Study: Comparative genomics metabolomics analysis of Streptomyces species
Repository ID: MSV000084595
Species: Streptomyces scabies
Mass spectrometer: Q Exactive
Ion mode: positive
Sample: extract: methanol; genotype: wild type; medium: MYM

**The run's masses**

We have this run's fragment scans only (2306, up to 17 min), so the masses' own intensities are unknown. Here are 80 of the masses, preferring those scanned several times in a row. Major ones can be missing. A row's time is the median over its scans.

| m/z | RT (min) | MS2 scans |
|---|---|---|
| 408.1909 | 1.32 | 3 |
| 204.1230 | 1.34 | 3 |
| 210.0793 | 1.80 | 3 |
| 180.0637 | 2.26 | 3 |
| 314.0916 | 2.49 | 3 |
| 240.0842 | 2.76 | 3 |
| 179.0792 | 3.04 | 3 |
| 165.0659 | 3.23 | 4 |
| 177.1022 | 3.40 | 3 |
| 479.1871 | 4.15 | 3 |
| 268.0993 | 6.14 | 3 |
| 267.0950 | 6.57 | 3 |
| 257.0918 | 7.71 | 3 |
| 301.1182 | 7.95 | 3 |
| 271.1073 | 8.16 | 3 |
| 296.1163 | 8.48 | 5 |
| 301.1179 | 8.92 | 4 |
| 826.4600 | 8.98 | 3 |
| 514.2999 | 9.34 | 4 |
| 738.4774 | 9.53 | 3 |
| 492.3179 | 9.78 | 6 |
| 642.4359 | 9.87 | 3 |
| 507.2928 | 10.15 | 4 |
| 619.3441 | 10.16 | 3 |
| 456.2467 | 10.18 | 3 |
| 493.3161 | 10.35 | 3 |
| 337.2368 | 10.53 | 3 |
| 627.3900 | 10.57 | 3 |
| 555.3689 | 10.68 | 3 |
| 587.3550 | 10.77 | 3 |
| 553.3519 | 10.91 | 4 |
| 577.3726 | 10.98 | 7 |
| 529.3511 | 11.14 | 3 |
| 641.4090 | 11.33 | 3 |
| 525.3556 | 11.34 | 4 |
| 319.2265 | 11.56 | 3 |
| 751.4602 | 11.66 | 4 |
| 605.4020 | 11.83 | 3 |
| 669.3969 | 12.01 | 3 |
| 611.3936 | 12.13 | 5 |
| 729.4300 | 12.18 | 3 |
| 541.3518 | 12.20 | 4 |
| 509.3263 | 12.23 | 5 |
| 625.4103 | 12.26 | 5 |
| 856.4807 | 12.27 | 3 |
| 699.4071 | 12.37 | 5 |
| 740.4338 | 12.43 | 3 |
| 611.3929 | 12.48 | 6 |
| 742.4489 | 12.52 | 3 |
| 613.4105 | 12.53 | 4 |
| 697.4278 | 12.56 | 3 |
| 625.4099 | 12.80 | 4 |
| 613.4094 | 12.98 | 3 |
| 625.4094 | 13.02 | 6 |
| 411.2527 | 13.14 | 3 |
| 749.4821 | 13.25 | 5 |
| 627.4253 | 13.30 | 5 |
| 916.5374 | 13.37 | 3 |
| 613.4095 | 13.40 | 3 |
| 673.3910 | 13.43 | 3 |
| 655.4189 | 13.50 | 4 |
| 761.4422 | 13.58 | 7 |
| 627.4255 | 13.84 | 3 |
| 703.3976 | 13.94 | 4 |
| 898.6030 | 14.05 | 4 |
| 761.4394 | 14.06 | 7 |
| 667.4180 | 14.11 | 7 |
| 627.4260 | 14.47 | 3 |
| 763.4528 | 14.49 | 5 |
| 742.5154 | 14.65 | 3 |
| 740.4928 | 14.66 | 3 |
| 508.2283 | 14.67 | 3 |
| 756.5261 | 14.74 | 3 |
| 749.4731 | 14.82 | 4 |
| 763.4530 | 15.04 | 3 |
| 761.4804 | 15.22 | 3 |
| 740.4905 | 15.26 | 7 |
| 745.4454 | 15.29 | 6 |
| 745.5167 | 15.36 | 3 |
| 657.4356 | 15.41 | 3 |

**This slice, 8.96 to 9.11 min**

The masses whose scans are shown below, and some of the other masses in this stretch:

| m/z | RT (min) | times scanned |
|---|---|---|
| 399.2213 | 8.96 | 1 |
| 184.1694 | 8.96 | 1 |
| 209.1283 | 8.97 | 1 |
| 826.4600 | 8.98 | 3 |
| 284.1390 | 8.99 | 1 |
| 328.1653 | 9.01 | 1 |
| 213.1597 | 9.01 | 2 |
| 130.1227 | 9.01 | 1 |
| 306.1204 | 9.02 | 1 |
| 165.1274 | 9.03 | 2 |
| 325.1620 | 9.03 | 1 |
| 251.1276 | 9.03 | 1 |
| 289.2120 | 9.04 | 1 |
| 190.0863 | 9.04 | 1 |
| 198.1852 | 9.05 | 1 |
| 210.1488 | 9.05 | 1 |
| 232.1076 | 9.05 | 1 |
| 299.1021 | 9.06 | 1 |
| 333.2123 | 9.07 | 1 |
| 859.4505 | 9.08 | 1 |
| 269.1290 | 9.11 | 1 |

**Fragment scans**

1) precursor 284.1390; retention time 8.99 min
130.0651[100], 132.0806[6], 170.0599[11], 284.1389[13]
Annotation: [M+H]+, C16H17N3O2, c1cccc2[nH]cc(CC3NC(=O)C4CCCN4C3=O)c12, cyclo(L-Trp-L-Pro) [level 2]. (Organic acids and derivatives / Carboxylic acids and derivatives).
Peaks: 284.1389 C16H18N3O2+ precursor; 170.0599 C11H8NO+ (C5H10N2O lost); 132.0806 C9H10N+ (*Cc1c[nH]c2ccccc12); 130.0651 C9H8N+ indolylmethyl (quinolinium)

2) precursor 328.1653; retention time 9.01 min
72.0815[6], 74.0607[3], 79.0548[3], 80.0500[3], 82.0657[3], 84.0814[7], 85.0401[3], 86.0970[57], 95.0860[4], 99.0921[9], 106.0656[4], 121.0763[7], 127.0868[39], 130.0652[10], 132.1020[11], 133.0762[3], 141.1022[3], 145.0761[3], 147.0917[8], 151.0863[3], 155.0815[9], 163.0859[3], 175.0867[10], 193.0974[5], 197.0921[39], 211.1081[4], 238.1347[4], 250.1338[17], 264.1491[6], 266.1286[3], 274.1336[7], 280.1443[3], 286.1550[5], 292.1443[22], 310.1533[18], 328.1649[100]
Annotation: Likely formula C18H21N3O3 ([M+H]+, ion C18H22N3O3+). This scan alone may not settle the call. Confidence 0.79.
Peaks: 328.1649 C18H22N3O3+ precursor; 292.1443 C18H18N3O+ (2 H2O lost); 286.1550 C16H20N3O2+ (C2H2O lost); 280.1443 C17H18N3O+ (CH4O2 lost); 274.1336 C18H16N3+ (3 H2O lost); 266.1286 C16H16N3O+ (C2H6O2 lost); 264.1491 C17H18N3+ (CH2O2 + H2O lost); 250.1338 C16H16N3+ (C2H6O3 lost); 238.1347 C15H16N3+ (C3H6O3 lost); 211.1081 C10H15N2O3+ (C8H7N lost); 197.0921 C9H13N2O3+ (C9H9N lost); 193.0974 C10H13N2O2+ (C8H9NO lost); 175.0867 C10H11N2O+ (C8H11NO2 lost); 163.0859 C9H11N2O+ (C9H11NO2 lost); 155.0815 C7H11N2O2+ (C11H11NO lost); 151.0863 C8H11N2O+ (C10H11NO2 lost); 147.0917 C9H11N2+ (C9H11NO3 lost); 145.0761 C9H9N2+ (C9H13NO3 lost); 141.1022 C7H13N2O+ (C11H9NO2 lost); 133.0762 C8H9N2+ (C10H13NO3 lost); 132.1020 C6H14NO2+ (C12H8N2O lost); 130.0652 C9H8N+ (C9H14N2O3 lost); 127.0868 C6H11N2O+; 121.0763 C7H9N2+; 106.0656 C7H8N+; 99.0921 C5H11N2+; 95.0860 C7H11+; 86.0970 C5H12N+; 85.0401 C3H5N2O+; 84.0814 C5H10N+; 82.0657 C5H8N+; 80.0500 C5H6N+; 79.0548 C6H7+; 74.0607 C3H8NO+; 72.0815 C4H10N+

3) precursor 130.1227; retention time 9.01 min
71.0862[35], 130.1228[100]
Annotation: Composition C7H16NO+; not identified further. Confidence 0.99.
Peaks: 130.1228 C7H16NO+ precursor; 71.0862 C5H11+ (C2H5NO lost)

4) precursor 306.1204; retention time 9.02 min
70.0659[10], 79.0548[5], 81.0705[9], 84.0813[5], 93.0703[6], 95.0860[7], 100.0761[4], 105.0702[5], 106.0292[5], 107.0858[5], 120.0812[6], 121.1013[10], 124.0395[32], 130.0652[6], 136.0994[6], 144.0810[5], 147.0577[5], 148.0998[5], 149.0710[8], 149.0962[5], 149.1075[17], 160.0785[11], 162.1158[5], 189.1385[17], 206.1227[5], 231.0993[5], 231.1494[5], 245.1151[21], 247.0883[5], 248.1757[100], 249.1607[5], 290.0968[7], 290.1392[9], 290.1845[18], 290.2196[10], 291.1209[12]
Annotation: Comes out with scan 1, and the two masses fit one molecule, C16H17N3O2, as [M+H]+ there and [M+Na]+ here. Going by this scan only: Low-mass fragments fit 149.1075 C9H13N2+, 144.0810 C10H10N+, 130.0652 C9H8N+, 124.0395 C6H6NO2+, 121.1013 C9H13+, 120.0812 C8H10N+, 105.0702 C8H9+, 95.0860 C7H11+, 93.0703 C7H9+, 84.0813 C5H10N+. No formula scored well. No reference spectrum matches.

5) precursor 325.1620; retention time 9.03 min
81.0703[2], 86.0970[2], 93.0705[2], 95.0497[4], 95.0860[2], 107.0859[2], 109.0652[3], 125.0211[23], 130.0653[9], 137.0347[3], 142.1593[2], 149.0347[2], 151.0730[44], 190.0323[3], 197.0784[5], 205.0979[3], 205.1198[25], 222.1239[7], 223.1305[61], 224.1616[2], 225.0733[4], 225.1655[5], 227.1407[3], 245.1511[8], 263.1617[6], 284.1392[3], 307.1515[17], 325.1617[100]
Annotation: Likely formula C15H26O6 ([M+Na]+, ion C15H26NaO6+). Confidence 0.95.
Peaks: 325.1617 C15H26NaO6+ precursor; 307.1515 C15H24NaO5+ (H2O lost); 263.1617 C14H24NaO3+ (CH2O3 lost); 245.1511 C14H22NaO2+ (CH4O4 lost); 225.0733 C9H14NaO5+ (C6H12O lost); 223.1305 C11H20NaO3+ (C4H6O3 lost); 205.1198 C11H18NaO2+ (C4H8O4 lost); 197.0784 C8H14NaO4+ (C7H12O2 lost); 151.0730 C7H12NaO2+ (C8H14O4 lost); 125.0211 C4H6NaO3+; 109.0652 C7H9O+; 95.0860 C7H11+; 95.0497 C6H7O+

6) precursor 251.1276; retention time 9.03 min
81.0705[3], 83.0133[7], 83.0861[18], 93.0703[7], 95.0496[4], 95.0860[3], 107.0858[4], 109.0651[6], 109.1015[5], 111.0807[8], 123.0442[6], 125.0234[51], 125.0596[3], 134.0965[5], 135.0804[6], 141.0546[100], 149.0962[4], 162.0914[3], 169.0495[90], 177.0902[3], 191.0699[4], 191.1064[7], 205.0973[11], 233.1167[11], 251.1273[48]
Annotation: Likely formula C14H18O4 ([M+H]+, ion C14H19O4+). Confidence 0.70.
Peaks: 251.1273 C14H19O4+ precursor; 233.1167 C14H17O3+ (H2O lost); 191.1064 C12H15O2+ (C2H4O2 lost); 169.0495 C8H9O4+ (C6H10 lost); 141.0546 C7H9O3+ (C7H10O lost); 135.0804 C9H11O+ (C5H8O3 lost); 125.0234 C6H5O3+ (C8H14O lost); 123.0442 C7H7O2+ (C7H12O2 lost); 111.0807 C7H11O+ (C7H8O3 lost); 109.1015 C8H13+ (C6H6O4 lost); 109.0651 C7H9O+ (C7H10O3 lost); 93.0703 C7H9+ (C7H10O4 lost); 83.0861 C6H11+ (C8H8O4 lost); 83.0133 C4H3O2+ (C10H16O2 lost)

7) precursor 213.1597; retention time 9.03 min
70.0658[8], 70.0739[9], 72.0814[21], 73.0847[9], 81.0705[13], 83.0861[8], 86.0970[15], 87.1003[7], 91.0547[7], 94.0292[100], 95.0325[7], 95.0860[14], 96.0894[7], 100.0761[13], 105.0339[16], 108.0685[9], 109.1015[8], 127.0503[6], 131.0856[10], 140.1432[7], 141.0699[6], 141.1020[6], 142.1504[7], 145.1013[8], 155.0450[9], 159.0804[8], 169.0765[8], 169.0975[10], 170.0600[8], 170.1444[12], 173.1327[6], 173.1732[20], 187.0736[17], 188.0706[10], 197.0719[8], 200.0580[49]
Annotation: Composition C11H21N2O2+; not identified further. Confidence 0.95.
Peaks: 169.0975 C8H13N2O2+ (C3H8 lost); 141.1020 C7H13N2O+ (C4H8O lost); 140.1432 C9H18N+ (C2H3NO2 lost); 131.0856 C10H11+; 127.0503 C5H7N2O2+ (C6H14 lost); 109.1015 C8H13+ (C3H8N2O2 lost); 105.0339 C7H5O+; 100.0761 C5H10NO+ (C6H11NO lost); 95.0860 C7H11+ (C4H10N2O2 lost); 94.0292 C5H4NO+; 91.0547 C7H7+; 86.0970 C5H12N+ (C6H9NO2 lost); 83.0861 C6H11+ (C5H10N2O2 lost); 81.0705 C6H9+ (C5H12N2O2 lost); 72.0814 C4H10N+ (C7H11NO2 lost); 70.0658 C4H8N+ (C7H13NO2 lost)

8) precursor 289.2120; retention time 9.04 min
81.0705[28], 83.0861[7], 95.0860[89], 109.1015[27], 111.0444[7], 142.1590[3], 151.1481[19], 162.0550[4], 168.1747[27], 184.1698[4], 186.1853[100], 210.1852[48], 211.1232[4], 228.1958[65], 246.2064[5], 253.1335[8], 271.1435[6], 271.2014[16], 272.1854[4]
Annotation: Tentative composition C14H29N2O4+. Confidence 0.79.
Peaks: 272.1854 C14H26NO4+ (NH3 lost); 271.2014 C14H27N2O3+ (H2O lost); 246.2064 C13H28NO3+ (HNCO lost); 228.1958 C13H26NO2+ (CH3NO2 lost); 210.1852 C13H24NO+ (CH5NO3 lost); 186.1853 C11H24NO+ (C3H5NO3 lost); 168.1747 C11H22N+ (C3H7NO4 lost); 151.1481 C11H19+ (C3H10N2O4 lost); 111.0444 C6H7O2+; 109.1015 C8H13+ (C6H16N2O4 lost); 95.0860 C7H11+ (C7H18N2O4 lost); 83.0861 C6H11+; 81.0705 C6H9+

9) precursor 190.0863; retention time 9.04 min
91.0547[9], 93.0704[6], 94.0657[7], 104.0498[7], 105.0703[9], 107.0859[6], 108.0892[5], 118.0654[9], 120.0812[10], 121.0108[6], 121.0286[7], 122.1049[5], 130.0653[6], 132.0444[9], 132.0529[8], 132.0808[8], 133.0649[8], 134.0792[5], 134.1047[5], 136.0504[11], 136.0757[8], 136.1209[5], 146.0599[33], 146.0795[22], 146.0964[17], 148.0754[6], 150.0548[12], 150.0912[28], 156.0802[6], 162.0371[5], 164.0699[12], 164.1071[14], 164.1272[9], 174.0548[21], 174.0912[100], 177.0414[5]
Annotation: Composition C11H12NO2+; not identified further.

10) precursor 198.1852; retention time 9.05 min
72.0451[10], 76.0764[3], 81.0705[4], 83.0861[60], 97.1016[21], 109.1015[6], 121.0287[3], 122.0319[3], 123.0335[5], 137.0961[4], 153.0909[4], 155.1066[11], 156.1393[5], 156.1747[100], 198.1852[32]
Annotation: Likely formula C12H23NO ([M+H]+, ion C12H24NO+). Confidence 0.84.
Peaks: 198.1852 C12H24NO+ precursor; 156.1747 C10H22N+ (C2H2O lost); 156.1393 C9H18NO+ (C3H6 lost); 109.1015 C8H13+ (C4H11NO lost); 97.1016 C7H13+ (C5H11NO lost); 83.0861 C6H11+ (C6H13NO lost); 81.0705 C6H9+ (C6H15NO lost); 72.0451 C3H6NO+ (C9H18 lost)

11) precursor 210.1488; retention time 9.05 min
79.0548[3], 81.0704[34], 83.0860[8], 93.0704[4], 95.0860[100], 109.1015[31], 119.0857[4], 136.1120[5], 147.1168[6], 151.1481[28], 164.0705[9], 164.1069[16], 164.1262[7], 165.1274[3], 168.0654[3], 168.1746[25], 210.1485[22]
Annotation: Composition C12H20NO2+; not identified further. Confidence 1.00.
Peaks: 210.1485 C12H20NO2+ precursor; 164.1069 C10H14NO+ (C2H6O lost); 151.1481 C11H19+ (CHNO2 lost); 147.1168 C11H15+ (CH5NO2 lost); 136.1120 C9H14N+ (C3H6O2 lost); 119.0857 C9H11+ (C3H9NO2 lost); 109.1015 C8H13+ (C4H7NO2 lost); 95.0860 C7H11+ (C5H9NO2 lost); 83.0860 C6H11+ (C6H9NO2 lost); 81.0704 C6H9+ (C6H11NO2 lost)

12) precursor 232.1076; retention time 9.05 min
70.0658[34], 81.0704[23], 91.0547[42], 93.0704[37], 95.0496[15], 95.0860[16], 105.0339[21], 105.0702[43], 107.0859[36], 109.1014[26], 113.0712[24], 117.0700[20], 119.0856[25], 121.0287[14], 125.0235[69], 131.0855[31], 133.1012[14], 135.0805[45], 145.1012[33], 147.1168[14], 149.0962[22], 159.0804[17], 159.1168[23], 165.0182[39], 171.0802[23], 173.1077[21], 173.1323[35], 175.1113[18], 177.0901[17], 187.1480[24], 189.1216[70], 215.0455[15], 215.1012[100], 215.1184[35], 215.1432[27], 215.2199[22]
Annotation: Low-mass fragments fit 173.1077 C11H13N2+, 159.1168 C12H15+, 159.0804 C11H11O+, 149.0962 C10H13O+, 135.0805 C9H11O+, 133.1012 C10H13+, 131.0855 C10H11+, 119.0856 C9H11+, 117.0700 C9H9+, 113.0712 C5H9N2O+, 109.1014 C8H13+, 107.0859 C8H11+, 105.0702 C8H9+, 95.0860 C7H11+, 95.0496 C6H7O+, 93.0704 C7H9+, 91.0547 C7H7+, 81.0704 C6H9+. No formula scored well. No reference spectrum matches.

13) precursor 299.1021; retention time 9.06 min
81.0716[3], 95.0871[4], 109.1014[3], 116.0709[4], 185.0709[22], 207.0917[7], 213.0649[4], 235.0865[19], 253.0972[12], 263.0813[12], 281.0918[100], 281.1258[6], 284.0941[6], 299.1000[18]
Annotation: Likely formula C16H14N2O4 ([M+H]+, ion C16H15N2O4+). Confidence 0.92.
Peaks: 299.1000 C16H15N2O4+ precursor; 281.0918 C16H13N2O3+ (H2O lost); 263.0813 C16H11N2O2+ (2 H2O lost); 253.0972 C15H13N2O2+ (CH2O2 lost); 235.0865 C15H11N2O+ (CH2O2 + H2O lost); 207.0917 C14H11N2+ (C2H4O4 lost); 185.0709 C11H9N2O+ (C5H6O3 lost)

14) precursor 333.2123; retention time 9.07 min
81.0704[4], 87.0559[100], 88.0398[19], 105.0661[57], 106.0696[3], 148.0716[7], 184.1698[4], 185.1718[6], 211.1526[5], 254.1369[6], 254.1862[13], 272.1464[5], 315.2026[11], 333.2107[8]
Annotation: Precursor loses H2O to 315.2026. Tentative formulas, best first: C14H29N4O5+, score 0.53. The first would be C14H28N4O5 as [M+H]+. Assuming C14H29N4O5+: fragments: 315.2026 C14H27N4O4+, 254.1862 C13H24N3O2+, 148.0716 C4H10N3O3+, 105.0661 C3H9N2O2+, 88.0398 C3H6NO2+, 87.0559 C3H7N2O+. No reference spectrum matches.

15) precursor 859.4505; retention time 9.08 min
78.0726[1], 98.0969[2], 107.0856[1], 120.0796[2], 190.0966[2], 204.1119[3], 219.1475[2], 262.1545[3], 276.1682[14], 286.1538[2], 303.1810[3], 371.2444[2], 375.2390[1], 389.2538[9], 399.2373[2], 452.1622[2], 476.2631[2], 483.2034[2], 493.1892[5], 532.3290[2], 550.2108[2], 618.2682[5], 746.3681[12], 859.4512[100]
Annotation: Low-mass fragments fit 107.0856 C8H11+, 98.0969 C6H12N+. No formula scored well. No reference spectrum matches.

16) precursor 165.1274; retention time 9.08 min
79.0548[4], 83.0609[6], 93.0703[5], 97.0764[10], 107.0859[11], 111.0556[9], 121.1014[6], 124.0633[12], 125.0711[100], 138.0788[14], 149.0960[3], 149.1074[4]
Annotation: Composition C11H17O+; not identified further. Some main peaks are unassigned, so the spectrum may be mixed.

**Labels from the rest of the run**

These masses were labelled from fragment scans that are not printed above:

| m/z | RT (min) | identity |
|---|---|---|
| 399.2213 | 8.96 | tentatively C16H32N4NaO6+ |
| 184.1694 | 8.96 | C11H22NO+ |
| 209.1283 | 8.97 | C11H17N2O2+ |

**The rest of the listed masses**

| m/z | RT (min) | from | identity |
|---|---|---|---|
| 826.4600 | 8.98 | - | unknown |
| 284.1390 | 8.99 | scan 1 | putatively cyclo(L-Trp-L-Pro), C16H17N3O2 [M+H]+ |
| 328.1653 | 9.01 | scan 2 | probably C18H21N3O3 [M+H]+ |
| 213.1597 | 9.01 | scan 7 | C11H21N2O2+ |
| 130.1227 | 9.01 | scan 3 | C7H16NO+ |
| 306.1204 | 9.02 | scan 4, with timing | probably [M+Na]+ of the molecule that gives 284.1390 (putatively cyclo(L-Trp-L-Pro)) |
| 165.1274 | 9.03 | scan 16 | probably C11H17O+ (the spectrum may be mixed) |
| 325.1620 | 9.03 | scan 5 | probably C15H26O6 [M+Na]+ |
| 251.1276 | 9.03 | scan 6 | probably C14H18O4 [M+H]+ |
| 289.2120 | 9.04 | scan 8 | tentatively C14H29N2O4+ |
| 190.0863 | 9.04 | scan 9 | probably C11H12NO2+ |
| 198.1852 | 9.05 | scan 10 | probably C12H23NO [M+H]+ |
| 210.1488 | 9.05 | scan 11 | C12H20NO2+ |
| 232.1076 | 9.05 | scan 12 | unknown |
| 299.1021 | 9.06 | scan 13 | probably C16H14N2O4 [M+H]+ |
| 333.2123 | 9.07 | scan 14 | unknown |
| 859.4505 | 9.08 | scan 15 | unknown |
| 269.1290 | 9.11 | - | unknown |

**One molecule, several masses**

- At 8.99 min, 2 masses probably come from one molecule, putatively cyclo(L-Trp-L-Pro) (C16H17N3O2): 284.1390 [M+H]+ and 306.1204 [M+Na]+.